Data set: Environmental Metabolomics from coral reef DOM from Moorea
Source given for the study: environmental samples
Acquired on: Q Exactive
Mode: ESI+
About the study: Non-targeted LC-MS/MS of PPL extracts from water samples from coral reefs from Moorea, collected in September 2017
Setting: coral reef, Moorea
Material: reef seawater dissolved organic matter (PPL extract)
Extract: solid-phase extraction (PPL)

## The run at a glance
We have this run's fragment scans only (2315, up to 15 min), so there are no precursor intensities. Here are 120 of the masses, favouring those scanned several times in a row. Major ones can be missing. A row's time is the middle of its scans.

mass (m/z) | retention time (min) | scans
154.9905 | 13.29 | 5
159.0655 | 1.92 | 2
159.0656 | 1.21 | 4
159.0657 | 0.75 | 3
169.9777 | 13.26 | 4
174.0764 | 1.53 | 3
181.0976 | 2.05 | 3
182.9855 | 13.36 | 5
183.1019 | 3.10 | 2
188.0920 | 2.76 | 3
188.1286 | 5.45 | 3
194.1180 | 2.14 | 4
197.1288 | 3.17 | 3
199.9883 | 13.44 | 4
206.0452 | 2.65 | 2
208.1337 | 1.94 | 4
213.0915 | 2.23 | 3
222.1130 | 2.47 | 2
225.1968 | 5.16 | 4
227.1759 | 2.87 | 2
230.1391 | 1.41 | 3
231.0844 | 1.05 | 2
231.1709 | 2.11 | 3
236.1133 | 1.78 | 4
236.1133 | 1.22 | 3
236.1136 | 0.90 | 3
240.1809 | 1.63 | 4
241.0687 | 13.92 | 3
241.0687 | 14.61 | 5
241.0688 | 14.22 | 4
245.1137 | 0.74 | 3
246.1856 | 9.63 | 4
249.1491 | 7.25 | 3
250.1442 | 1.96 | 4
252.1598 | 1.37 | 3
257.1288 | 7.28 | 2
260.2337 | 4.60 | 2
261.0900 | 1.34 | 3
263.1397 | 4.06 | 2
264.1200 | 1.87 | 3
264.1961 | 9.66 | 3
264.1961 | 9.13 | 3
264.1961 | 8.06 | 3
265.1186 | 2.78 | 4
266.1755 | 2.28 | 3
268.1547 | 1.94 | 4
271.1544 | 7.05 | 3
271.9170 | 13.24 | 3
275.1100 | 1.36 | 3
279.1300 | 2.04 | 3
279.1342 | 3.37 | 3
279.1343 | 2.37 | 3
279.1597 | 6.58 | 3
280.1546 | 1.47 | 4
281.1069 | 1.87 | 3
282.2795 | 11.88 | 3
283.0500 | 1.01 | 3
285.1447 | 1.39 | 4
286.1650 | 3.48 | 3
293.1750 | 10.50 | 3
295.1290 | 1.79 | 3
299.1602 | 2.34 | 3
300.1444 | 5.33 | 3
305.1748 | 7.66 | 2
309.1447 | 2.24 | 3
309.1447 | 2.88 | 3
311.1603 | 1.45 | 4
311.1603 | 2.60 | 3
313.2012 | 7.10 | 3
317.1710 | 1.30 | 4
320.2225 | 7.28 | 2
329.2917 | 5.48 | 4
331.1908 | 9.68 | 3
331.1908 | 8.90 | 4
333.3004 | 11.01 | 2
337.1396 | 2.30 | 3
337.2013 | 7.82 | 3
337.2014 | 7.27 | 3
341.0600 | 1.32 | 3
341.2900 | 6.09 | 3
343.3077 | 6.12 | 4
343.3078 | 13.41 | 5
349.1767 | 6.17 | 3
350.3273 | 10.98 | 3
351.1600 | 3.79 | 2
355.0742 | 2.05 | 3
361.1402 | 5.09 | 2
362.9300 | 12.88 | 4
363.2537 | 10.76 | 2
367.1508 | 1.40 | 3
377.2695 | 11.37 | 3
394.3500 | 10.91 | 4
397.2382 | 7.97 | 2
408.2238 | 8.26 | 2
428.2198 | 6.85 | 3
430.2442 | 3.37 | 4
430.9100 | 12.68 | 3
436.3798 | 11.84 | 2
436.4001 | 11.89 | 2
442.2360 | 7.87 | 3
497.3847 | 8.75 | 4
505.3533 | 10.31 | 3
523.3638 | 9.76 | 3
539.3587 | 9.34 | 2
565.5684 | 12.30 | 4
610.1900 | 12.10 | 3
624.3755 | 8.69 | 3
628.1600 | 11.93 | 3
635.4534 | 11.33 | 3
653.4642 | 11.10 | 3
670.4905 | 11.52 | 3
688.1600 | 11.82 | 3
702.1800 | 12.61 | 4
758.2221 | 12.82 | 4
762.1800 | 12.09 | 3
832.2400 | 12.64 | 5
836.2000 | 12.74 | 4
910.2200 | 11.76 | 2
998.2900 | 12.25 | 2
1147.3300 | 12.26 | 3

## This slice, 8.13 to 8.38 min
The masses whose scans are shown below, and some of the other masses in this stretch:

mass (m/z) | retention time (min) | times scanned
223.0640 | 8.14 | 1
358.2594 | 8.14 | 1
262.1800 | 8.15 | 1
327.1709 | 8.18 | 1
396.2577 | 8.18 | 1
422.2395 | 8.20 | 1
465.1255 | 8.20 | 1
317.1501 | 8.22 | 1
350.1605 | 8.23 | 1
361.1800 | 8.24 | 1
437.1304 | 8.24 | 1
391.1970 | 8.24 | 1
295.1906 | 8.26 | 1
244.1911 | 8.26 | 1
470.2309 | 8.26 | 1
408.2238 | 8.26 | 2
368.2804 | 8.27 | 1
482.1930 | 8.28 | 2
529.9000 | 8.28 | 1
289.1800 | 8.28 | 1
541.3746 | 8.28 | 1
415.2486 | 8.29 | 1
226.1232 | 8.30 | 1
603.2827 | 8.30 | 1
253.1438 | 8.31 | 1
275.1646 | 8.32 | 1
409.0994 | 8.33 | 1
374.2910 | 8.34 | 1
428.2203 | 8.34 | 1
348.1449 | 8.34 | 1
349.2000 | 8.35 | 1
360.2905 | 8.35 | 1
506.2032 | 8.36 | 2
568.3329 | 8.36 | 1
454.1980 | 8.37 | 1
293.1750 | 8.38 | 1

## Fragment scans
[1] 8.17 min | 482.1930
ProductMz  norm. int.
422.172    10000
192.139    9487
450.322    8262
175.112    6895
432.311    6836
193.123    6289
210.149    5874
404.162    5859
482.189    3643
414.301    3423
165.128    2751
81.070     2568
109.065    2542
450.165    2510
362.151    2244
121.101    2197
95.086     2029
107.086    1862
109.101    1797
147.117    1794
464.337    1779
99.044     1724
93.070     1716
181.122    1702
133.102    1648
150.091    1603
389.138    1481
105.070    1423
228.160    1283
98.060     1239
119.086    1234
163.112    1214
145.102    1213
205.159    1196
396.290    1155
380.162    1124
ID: Losses from the precursor: C2H4O2 to 422.172. Small ions: 165.128 C11H17O+, 163.112 C11H15O+, 150.091 C9H12NO+, 147.117 C11H15+, 145.102 C11H13+, 133.102 C10H13+, 121.101 C9H13+, 119.086 C9H11+, 109.101 C8H13+, 109.065 C7H9O+, 107.086 C8H11+, 105.070 C8H9+, 99.044 C5H7O2+, 98.060 C5H8NO+, 95.086 C7H11+, 93.070 C7H9+, 81.070 C6H9+. Formula: undetermined. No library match.

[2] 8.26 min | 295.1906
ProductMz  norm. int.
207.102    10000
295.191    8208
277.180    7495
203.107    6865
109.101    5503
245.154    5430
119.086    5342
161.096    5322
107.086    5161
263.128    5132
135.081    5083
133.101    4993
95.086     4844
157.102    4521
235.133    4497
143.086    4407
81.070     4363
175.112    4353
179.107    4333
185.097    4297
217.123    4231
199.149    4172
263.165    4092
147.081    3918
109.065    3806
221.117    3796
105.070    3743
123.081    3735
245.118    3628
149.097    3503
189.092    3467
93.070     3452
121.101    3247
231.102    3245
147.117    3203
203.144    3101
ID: Ion C17H27O4+, likely [M+H]+ of C17H26O4; structure open.
Peaks:
- 295.191 C17H27O4+ precursor
- 277.180 C17H25O3+
- 263.165 C16H23O3+
- 245.154 C16H21O2+
- 235.133 C14H19O3+
- 221.117 C13H17O3+
- 217.123 C14H17O2+
- 207.102 C12H15O3+
- 203.144 C14H19O+
- 199.149 C15H19+
- 179.107 C11H15O2+
- 175.112 C12H15O+
- 161.096 C11H13O+
- 157.102 C12H13+
- 149.097 C10H13O+
- 147.117 C11H15+
- 147.081 C10H11O+
- 143.086 C11H11+
- 135.081 C9H11O+
- 133.101 C10H13+
- 123.081 C8H11O+
- 121.101 C9H13+
- 119.086 C9H11+
- 109.101 C8H13+
- 109.065 C7H9O+
- 107.086 C8H11+
- 105.070 C8H9+
- 95.086 C7H11+
- 93.070 C7H9+
- 81.070 C6H9+

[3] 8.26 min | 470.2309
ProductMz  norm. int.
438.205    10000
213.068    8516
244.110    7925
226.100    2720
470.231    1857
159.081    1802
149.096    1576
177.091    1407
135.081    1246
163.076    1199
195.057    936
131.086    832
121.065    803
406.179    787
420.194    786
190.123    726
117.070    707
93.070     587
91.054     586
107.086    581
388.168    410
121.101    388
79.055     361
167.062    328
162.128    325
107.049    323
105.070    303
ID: Losses from the precursor: CH4O to 438.205. Small ions: 149.096 C10H13O+, 135.081 C9H11O+, 131.086 C10H11+, 121.065 C8H9O+, 117.070 C9H9+, 107.086 C8H11+, 93.070 C7H9+, 91.054 C7H7+. Tentative formulas, best first: C23H37NO7P+ 0.46. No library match.

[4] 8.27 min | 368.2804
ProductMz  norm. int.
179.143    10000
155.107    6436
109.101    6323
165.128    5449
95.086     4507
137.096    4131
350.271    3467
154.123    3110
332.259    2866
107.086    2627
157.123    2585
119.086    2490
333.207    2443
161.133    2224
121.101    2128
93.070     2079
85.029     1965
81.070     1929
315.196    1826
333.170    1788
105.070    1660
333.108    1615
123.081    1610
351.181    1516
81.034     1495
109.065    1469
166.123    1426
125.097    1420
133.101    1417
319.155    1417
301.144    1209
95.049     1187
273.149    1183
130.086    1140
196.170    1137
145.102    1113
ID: Ion formula C21H38NO4+; adduct and structure open.
Peaks:
- 350.271 C21H36NO3+
- 332.259 C21H34NO2+
- 196.170 C12H22NO+
- 179.143 C12H19O+
- 166.123 C10H16NO+
- 165.128 C11H17O+
- 161.133 C12H17+
- 157.123 C9H17O2+
- 155.107 C9H15O2+
- 154.123 C9H16NO+
- 145.102 C11H13+
- 137.096 C9H13O+
- 133.101 C10H13+
- 130.086 C6H12NO2+
- 125.097 C8H13O+
- 123.081 C8H11O+
- 121.101 C9H13+
- 119.086 C9H11+
- 109.101 C8H13+
- 109.065 C7H9O+
- 107.086 C8H11+
- 105.070 C8H9+
- 95.086 C7H11+
- 95.049 C6H7O+
- 93.070 C7H9+
- 85.029 C4H5O2+
- 81.070 C6H9+
- 81.034 C5H5O+

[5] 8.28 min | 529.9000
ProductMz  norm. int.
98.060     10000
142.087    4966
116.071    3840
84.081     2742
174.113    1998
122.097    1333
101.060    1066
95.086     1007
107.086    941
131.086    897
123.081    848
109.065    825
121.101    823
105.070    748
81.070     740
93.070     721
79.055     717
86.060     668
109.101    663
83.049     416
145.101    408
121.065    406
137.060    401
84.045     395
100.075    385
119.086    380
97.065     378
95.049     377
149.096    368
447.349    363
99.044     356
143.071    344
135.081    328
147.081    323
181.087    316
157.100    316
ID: Small ions: 174.113 C8H16NO3+, 142.087 C7H12NO2+, 131.086 C10H11+, 123.081 C8H11O+, 122.097 C8H12N+, 121.101 C9H13+, 116.071 C5H10NO2+, 109.101 C8H13+, 109.065 C7H9O+, 107.086 C8H11+, 105.070 C8H9+, 101.060 C5H9O2+, 98.060 C5H8NO+, 95.086 C7H11+, 93.070 C7H9+, 86.060 C4H8NO+, 84.081 C5H10N+, 81.070 C6H9+, 79.055 C6H7+. Commonly read as 84.081 (lysine or pipecolate immonium), though other structures fit. Formula: undetermined. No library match.

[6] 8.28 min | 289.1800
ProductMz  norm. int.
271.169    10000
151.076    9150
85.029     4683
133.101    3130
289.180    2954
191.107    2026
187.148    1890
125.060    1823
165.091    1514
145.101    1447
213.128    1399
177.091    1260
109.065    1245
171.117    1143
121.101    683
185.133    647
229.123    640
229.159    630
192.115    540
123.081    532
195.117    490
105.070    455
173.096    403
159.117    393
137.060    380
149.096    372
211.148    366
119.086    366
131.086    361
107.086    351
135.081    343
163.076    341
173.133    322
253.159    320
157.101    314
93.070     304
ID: Ion formula C18H25O3+; adduct and structure open.
Peaks:
- 289.180 C18H25O3+ precursor
- 271.169 C18H23O2+
- 229.159 C16H21O+
- 229.123 C15H17O2+
- 213.128 C15H17O+
- 195.117 C15H15+
- 191.107 C12H15O2+
- 187.148 C14H19+
- 185.133 C14H17+
- 177.091 C11H13O2+
- 173.096 C12H13O+
- 171.117 C13H15+
- 165.091 C10H13O2+
- 151.076 C9H11O2+
- 145.101 C11H13+
- 133.101 C10H13+
- 125.060 C7H9O2+
- 123.081 C8H11O+
- 121.101 C9H13+
- 109.065 C7H9O+
- 105.070 C8H9+
- 85.029 C4H5O2+

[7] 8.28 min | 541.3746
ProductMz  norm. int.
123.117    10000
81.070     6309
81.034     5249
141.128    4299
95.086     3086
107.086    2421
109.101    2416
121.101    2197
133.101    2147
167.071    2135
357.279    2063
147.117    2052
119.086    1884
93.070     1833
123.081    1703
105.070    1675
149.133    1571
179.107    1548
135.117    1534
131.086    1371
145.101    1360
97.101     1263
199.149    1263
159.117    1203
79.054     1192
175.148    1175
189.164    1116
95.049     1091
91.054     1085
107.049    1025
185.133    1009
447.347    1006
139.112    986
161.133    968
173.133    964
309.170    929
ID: Tentative formulas, best first: C30H53O8+ 0.86. The first would be C30H52O8 as [M+H]+. Under C30H53O8+: fragment formulas: 447.347 C28H47O4+, 309.170 C17H25O5+, 199.149 C15H19+, 189.164 C14H21+, 185.133 C14H17+, 179.107 C11H15O2+, 175.148 C13H19+, 173.133 C13H17+, 167.071 C9H11O3+, 161.133 C12H17+, 159.117 C12H15+, 149.133 C11H17+, 147.117 C11H15+, 145.101 C11H13+, 141.128 C9H17O+, 139.112 C9H15O+, 135.117 C10H15+, 133.101 C10H13+, 131.086 C10H11+, 123.117 C9H15+, 123.081 C8H11O+, 121.101 C9H13+, 119.086 C9H11+, 109.101 C8H13+, 107.086 C8H11+, 107.049 C7H7O+, 105.070 C8H9+, 97.101 C7H13+, 95.086 C7H11+, 95.049 C6H7O+, 93.070 C7H9+, 91.054 C7H7+, 81.070 C6H9+, 81.034 C5H5O+, 79.054 C6H7+. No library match.

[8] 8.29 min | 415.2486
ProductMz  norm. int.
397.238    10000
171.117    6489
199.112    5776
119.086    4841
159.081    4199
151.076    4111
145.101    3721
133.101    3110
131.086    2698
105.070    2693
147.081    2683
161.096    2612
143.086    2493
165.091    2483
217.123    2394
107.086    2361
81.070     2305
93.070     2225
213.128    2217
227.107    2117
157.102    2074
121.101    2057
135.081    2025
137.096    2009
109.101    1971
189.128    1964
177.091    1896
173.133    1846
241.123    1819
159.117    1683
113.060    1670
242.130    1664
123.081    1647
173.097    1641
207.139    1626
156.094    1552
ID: Ion formula C25H35O5+; adduct and structure open.
Peaks:
- 397.238 C25H33O4+
- 242.130 C16H18O2+•
- 241.123 C16H17O2+
- 227.107 C15H15O2+
- 217.123 C14H17O2+
- 213.128 C15H17O+
- 207.139 C13H19O2+
- 199.112 C14H15O+
- 189.128 C13H17O+
- 177.091 C11H13O2+
- 173.133 C13H17+
- 173.097 C12H13O+
- 171.117 C13H15+
- 165.091 C10H13O2+
- 161.096 C11H13O+
- 159.117 C12H15+
- 159.081 C11H11O+
- 157.102 C12H13+
- 156.094 C12H12+•
- 151.076 C9H11O2+
- 147.081 C10H11O+
- 145.101 C11H13+
- 143.086 C11H11+
- 137.096 C9H13O+
- 135.081 C9H11O+
- 133.101 C10H13+
- 131.086 C10H11+
- 123.081 C8H11O+
- 121.101 C9H13+
- 119.086 C9H11+
- 113.060 C6H9O2+
- 109.101 C8H13+
- 107.086 C8H11+
- 105.070 C8H9+
- 93.070 C7H9+
- 81.070 C6H9+

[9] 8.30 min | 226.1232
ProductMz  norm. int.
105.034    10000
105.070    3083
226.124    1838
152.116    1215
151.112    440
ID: Ion formula C15H16NO+; adduct and structure open.
Peaks:
- 226.124 C15H16NO+ precursor
- 105.070 C8H9+
- 105.034 C7H5O+

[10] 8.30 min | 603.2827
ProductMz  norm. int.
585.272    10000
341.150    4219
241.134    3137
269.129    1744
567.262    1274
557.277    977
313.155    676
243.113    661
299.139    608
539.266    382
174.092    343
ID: Ion C33H39N4O7+, likely [M+H]+ of C33H38N4O7; structure open. Class: Tetrapyrroles and derivatives.
Peaks:
- 585.272 C33H37N4O6+
- 567.262 C33H35N4O5+
- 557.277 C32H37N4O5+
- 341.150 C19H21N2O4+
- 313.155 C18H21N2O3+
- 299.139 C17H19N2O3+
- 269.129 C16H17N2O2+
- 243.113 C14H15N2O2+
- 241.134 C15H17N2O+

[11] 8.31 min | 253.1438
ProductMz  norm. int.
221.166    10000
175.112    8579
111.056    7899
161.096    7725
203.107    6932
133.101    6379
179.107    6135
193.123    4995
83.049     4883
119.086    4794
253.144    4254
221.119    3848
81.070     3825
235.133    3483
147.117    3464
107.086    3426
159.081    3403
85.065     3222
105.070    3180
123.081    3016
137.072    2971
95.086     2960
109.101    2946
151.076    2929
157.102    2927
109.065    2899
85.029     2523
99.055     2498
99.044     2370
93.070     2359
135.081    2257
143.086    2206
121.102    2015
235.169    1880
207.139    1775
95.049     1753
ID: Ion formula C14H21O4+; adduct and structure open.
Peaks:
- 253.144 C14H21O4+ precursor
- 235.133 C14H19O3+
- 221.119 C13H17O3+
- 207.139 C13H19O2+
- 203.107 C13H15O2+
- 193.123 C12H17O2+
- 179.107 C11H15O2+
- 175.112 C12H15O+
- 161.096 C11H13O+
- 159.081 C11H11O+
- 157.102 C12H13+
- 151.076 C9H11O2+
- 147.117 C11H15+
- 143.086 C11H11+
- 135.081 C9H11O+
- 133.101 C10H13+
- 123.081 C8H11O+
- 121.102 C9H13+
- 119.086 C9H11+
- 109.101 C8H13+
- 109.065 C7H9O+
- 107.086 C8H11+
- 105.070 C8H9+
- 99.044 C5H7O2+
- 95.086 C7H11+
- 95.049 C6H7O+
- 93.070 C7H9+
- 85.065 C5H9O+
- 85.029 C4H5O2+
- 83.049 C5H7O+
- 81.070 C6H9+

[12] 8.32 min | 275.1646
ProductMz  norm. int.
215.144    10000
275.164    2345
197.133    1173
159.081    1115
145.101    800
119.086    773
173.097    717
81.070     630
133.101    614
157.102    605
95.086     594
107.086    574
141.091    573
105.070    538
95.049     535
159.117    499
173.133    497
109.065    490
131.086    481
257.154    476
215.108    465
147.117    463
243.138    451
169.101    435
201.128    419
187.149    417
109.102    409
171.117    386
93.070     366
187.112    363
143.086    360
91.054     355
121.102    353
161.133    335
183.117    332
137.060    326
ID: Ion formula C17H23O3+; adduct and structure open.
Peaks:
- 275.164 C17H23O3+ precursor
- 257.154 C17H21O2+
- 243.138 C16H19O2+
- 215.144 C15H19O+
- 215.108 C14H15O2+
- 201.128 C14H17O+
- 197.133 C15H17+
- 187.149 C14H19+
- 173.133 C13H17+
- 173.097 C12H13O+
- 169.101 C13H13+
- 159.117 C12H15+
- 159.081 C11H11O+
- 157.102 C12H13+
- 147.117 C11H15+
- 145.101 C11H13+
- 141.091 C8H13O2+
- 133.101 C10H13+
- 131.086 C10H11+
- 119.086 C9H11+
- 109.102 C8H13+
- 109.065 C7H9O+
- 107.086 C8H11+
- 105.070 C8H9+
- 95.086 C7H11+
- 95.049 C6H7O+
- 81.070 C6H9+

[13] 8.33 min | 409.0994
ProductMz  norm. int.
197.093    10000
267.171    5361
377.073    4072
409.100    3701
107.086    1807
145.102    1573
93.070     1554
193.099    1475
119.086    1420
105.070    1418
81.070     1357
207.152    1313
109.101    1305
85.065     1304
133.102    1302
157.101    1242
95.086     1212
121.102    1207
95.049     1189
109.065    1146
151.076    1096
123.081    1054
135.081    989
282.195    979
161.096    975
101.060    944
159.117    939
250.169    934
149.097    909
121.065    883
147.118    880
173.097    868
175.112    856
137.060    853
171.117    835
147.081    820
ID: Losses from the precursor: CH4O to 377.073. Small ions: 171.117 C13H15+, 161.096 C11H13O+, 159.117 C12H15+, 151.076 C9H11O2+, 149.097 C10H13O+, 147.118 C11H15+, 145.102 C11H13+, 137.060 C8H9O2+, 135.081 C9H11O+, 133.102 C10H13+, 123.081 C8H11O+, 121.102 C9H13+, 121.065 C8H9O+, 119.086 C9H11+, 109.101 C8H13+, 109.065 C7H9O+, 107.086 C8H11+, 105.070 C8H9+, 101.060 C5H9O2+, 95.086 C7H11+, 95.049 C6H7O+, 93.070 C7H9+, 85.065 C5H9O+, 81.070 C6H9+. Formula: undetermined. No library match.

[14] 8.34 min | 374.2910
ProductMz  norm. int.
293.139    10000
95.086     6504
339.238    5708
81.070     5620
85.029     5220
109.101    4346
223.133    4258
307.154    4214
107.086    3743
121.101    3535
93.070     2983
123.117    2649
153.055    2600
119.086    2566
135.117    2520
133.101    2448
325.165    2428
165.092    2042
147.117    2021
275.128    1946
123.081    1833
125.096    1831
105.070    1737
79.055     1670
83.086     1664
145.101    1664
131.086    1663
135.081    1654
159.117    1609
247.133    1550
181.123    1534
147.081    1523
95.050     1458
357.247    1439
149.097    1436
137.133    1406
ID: Small ions: 165.092 C10H13O2+, 159.117 C12H15+, 153.055 C8H9O3+, 149.097 C10H13O+, 147.117 C11H15+, 145.101 C11H13+, 137.133 C10H17+, 135.117 C10H15+, 135.081 C9H11O+, 133.101 C10H13+, 131.086 C10H11+, 125.096 C8H13O+, 123.117 C9H15+, 123.081 C8H11O+, 121.101 C9H13+, 119.086 C9H11+, 109.101 C8H13+, 107.086 C8H11+, 105.070 C8H9+, 95.086 C7H11+, 95.050 C6H7O+, 93.070 C7H9+, 85.029 C4H5O2+, 83.086 C6H11+, 81.070 C6H9+, 79.055 C6H7+. Formula: undetermined. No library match.

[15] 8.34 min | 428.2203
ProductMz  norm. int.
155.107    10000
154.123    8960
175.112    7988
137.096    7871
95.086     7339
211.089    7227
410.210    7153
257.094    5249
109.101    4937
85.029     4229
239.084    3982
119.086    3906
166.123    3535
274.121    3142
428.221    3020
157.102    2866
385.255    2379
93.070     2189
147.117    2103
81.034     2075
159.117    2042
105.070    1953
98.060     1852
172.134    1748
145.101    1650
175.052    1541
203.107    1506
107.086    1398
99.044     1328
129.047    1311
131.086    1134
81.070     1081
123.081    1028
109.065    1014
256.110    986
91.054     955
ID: Losses from the precursor: H2O to 410.210. Tentative formulas, best first: C21H35NO6P+ 0.84. The first would be C21H34NO6P as [M+H]+. Under C21H35NO6P+: peaks explained: 410.210 C21H33NO5P+, 274.121 C12H21NO4P+, 257.094 C12H18O4P+, 256.110 C12H19NO3P+, 239.084 C12H16O3P+, 203.107 C13H15O2+, 175.112 C12H15O+, 175.052 C7H12O3P+, 172.134 C9H18NO2+, 166.123 C10H16NO+, 159.117 C12H15+, 157.102 C12H13+, 155.107 C9H15O2+, 154.123 C9H16NO+, 147.117 C11H15+, 145.101 C11H13+, 137.096 C9H13O+, 131.086 C10H11+, 123.081 C8H11O+, 119.086 C9H11+, 109.101 C8H13+, 109.065 C7H9O+, 107.086 C8H11+, 105.070 C8H9+, 99.044 C5H7O2+, 98.060 C5H8NO+, 95.086 C7H11+, 93.070 C7H9+, 91.054 C7H7+, 85.029 C4H5O2+, 81.070 C6H9+, 81.034 C5H5O+. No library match.

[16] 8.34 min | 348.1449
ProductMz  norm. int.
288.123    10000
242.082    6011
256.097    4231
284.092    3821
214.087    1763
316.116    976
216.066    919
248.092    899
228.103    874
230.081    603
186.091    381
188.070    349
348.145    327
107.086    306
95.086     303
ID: Ion C18H22NO6+, likely [M+H]+ of C18H21NO6; structure open.
Peaks:
- 348.145 C18H22NO6+ precursor
- 288.123 C16H18NO4+
- 284.092 C16H14NO4+
- 256.097 C15H14NO3+
- 248.092 C13H14NO4+
- 242.082 C14H12NO3+
- 230.081 C13H12NO3+
- 228.103 C14H14NO2+
- 216.066 C12H10NO3+
- 214.087 C13H12NO2+

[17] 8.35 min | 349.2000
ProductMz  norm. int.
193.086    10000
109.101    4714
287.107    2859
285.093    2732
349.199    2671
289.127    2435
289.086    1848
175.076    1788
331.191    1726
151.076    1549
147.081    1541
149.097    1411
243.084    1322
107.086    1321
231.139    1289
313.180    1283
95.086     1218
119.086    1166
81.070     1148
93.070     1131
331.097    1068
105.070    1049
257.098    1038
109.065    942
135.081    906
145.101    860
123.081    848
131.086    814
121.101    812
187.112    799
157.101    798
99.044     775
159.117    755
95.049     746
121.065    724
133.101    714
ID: Ion C20H29O5+, likely [M+H]+ of C20H28O5; structure open.
Peaks:
- 349.199 C20H29O5+ precursor
- 331.191 C20H27O4+
- 313.180 C20H25O3+
- 231.139 C15H19O2+
- 193.086 C11H13O3+
- 187.112 C13H15O+
- 175.076 C11H11O2+
- 159.117 C12H15+
- 157.101 C12H13+
- 151.076 C9H11O2+
- 149.097 C10H13O+
- 147.081 C10H11O+
- 145.101 C11H13+
- 135.081 C9H11O+
- 133.101 C10H13+
- 131.086 C10H11+
- 123.081 C8H11O+
- 121.101 C9H13+
- 121.065 C8H9O+
- 119.086 C9H11+
- 109.101 C8H13+
- 109.065 C7H9O+
- 107.086 C8H11+
- 105.070 C8H9+
- 99.044 C5H7O2+
- 95.086 C7H11+
- 95.049 C6H7O+
- 93.070 C7H9+
- 81.070 C6H9+

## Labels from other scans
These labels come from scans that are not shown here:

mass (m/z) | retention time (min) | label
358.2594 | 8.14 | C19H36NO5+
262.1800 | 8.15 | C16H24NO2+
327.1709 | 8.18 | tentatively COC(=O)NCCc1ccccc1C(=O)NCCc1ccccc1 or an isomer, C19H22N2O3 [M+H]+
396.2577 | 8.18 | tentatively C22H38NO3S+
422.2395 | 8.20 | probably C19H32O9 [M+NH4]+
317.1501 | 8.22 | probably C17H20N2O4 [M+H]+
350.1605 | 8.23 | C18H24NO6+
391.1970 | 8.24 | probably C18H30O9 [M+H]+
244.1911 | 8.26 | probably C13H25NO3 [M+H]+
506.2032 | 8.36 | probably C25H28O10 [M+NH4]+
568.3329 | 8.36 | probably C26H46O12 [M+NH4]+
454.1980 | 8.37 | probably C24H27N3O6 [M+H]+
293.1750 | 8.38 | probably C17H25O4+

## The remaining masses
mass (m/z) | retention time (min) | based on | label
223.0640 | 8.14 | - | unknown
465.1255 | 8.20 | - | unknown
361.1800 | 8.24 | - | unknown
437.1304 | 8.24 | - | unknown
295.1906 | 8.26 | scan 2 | probably C17H26O4 [M+H]+
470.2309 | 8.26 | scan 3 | unknown
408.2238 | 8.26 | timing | probably [M+NH4]+ of the molecule that gives 391.1970 (C18H30O9)
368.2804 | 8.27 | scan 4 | C21H38NO4+
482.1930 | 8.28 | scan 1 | unknown
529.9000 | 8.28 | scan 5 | unknown
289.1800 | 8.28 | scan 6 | C18H25O3+
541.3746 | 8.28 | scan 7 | unknown
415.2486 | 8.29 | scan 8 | C25H35O5+
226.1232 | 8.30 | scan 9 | C15H16NO+
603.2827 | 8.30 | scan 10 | probably C33H38N4O7 [M+H]+
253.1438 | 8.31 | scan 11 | C14H21O4+
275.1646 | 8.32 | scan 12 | C17H23O3+
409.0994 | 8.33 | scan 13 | unknown
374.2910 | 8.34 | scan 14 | unknown
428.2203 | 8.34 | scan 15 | unknown
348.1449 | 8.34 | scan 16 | probably C18H21NO6 [M+H]+
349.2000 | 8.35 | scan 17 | probably C20H28O5 [M+H]+
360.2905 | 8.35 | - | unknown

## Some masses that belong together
- At 8.24 min, 2 masses probably come from one molecule, C18H30O9: 391.1970 [M+H]+ and 408.2238 [M+NH4]+.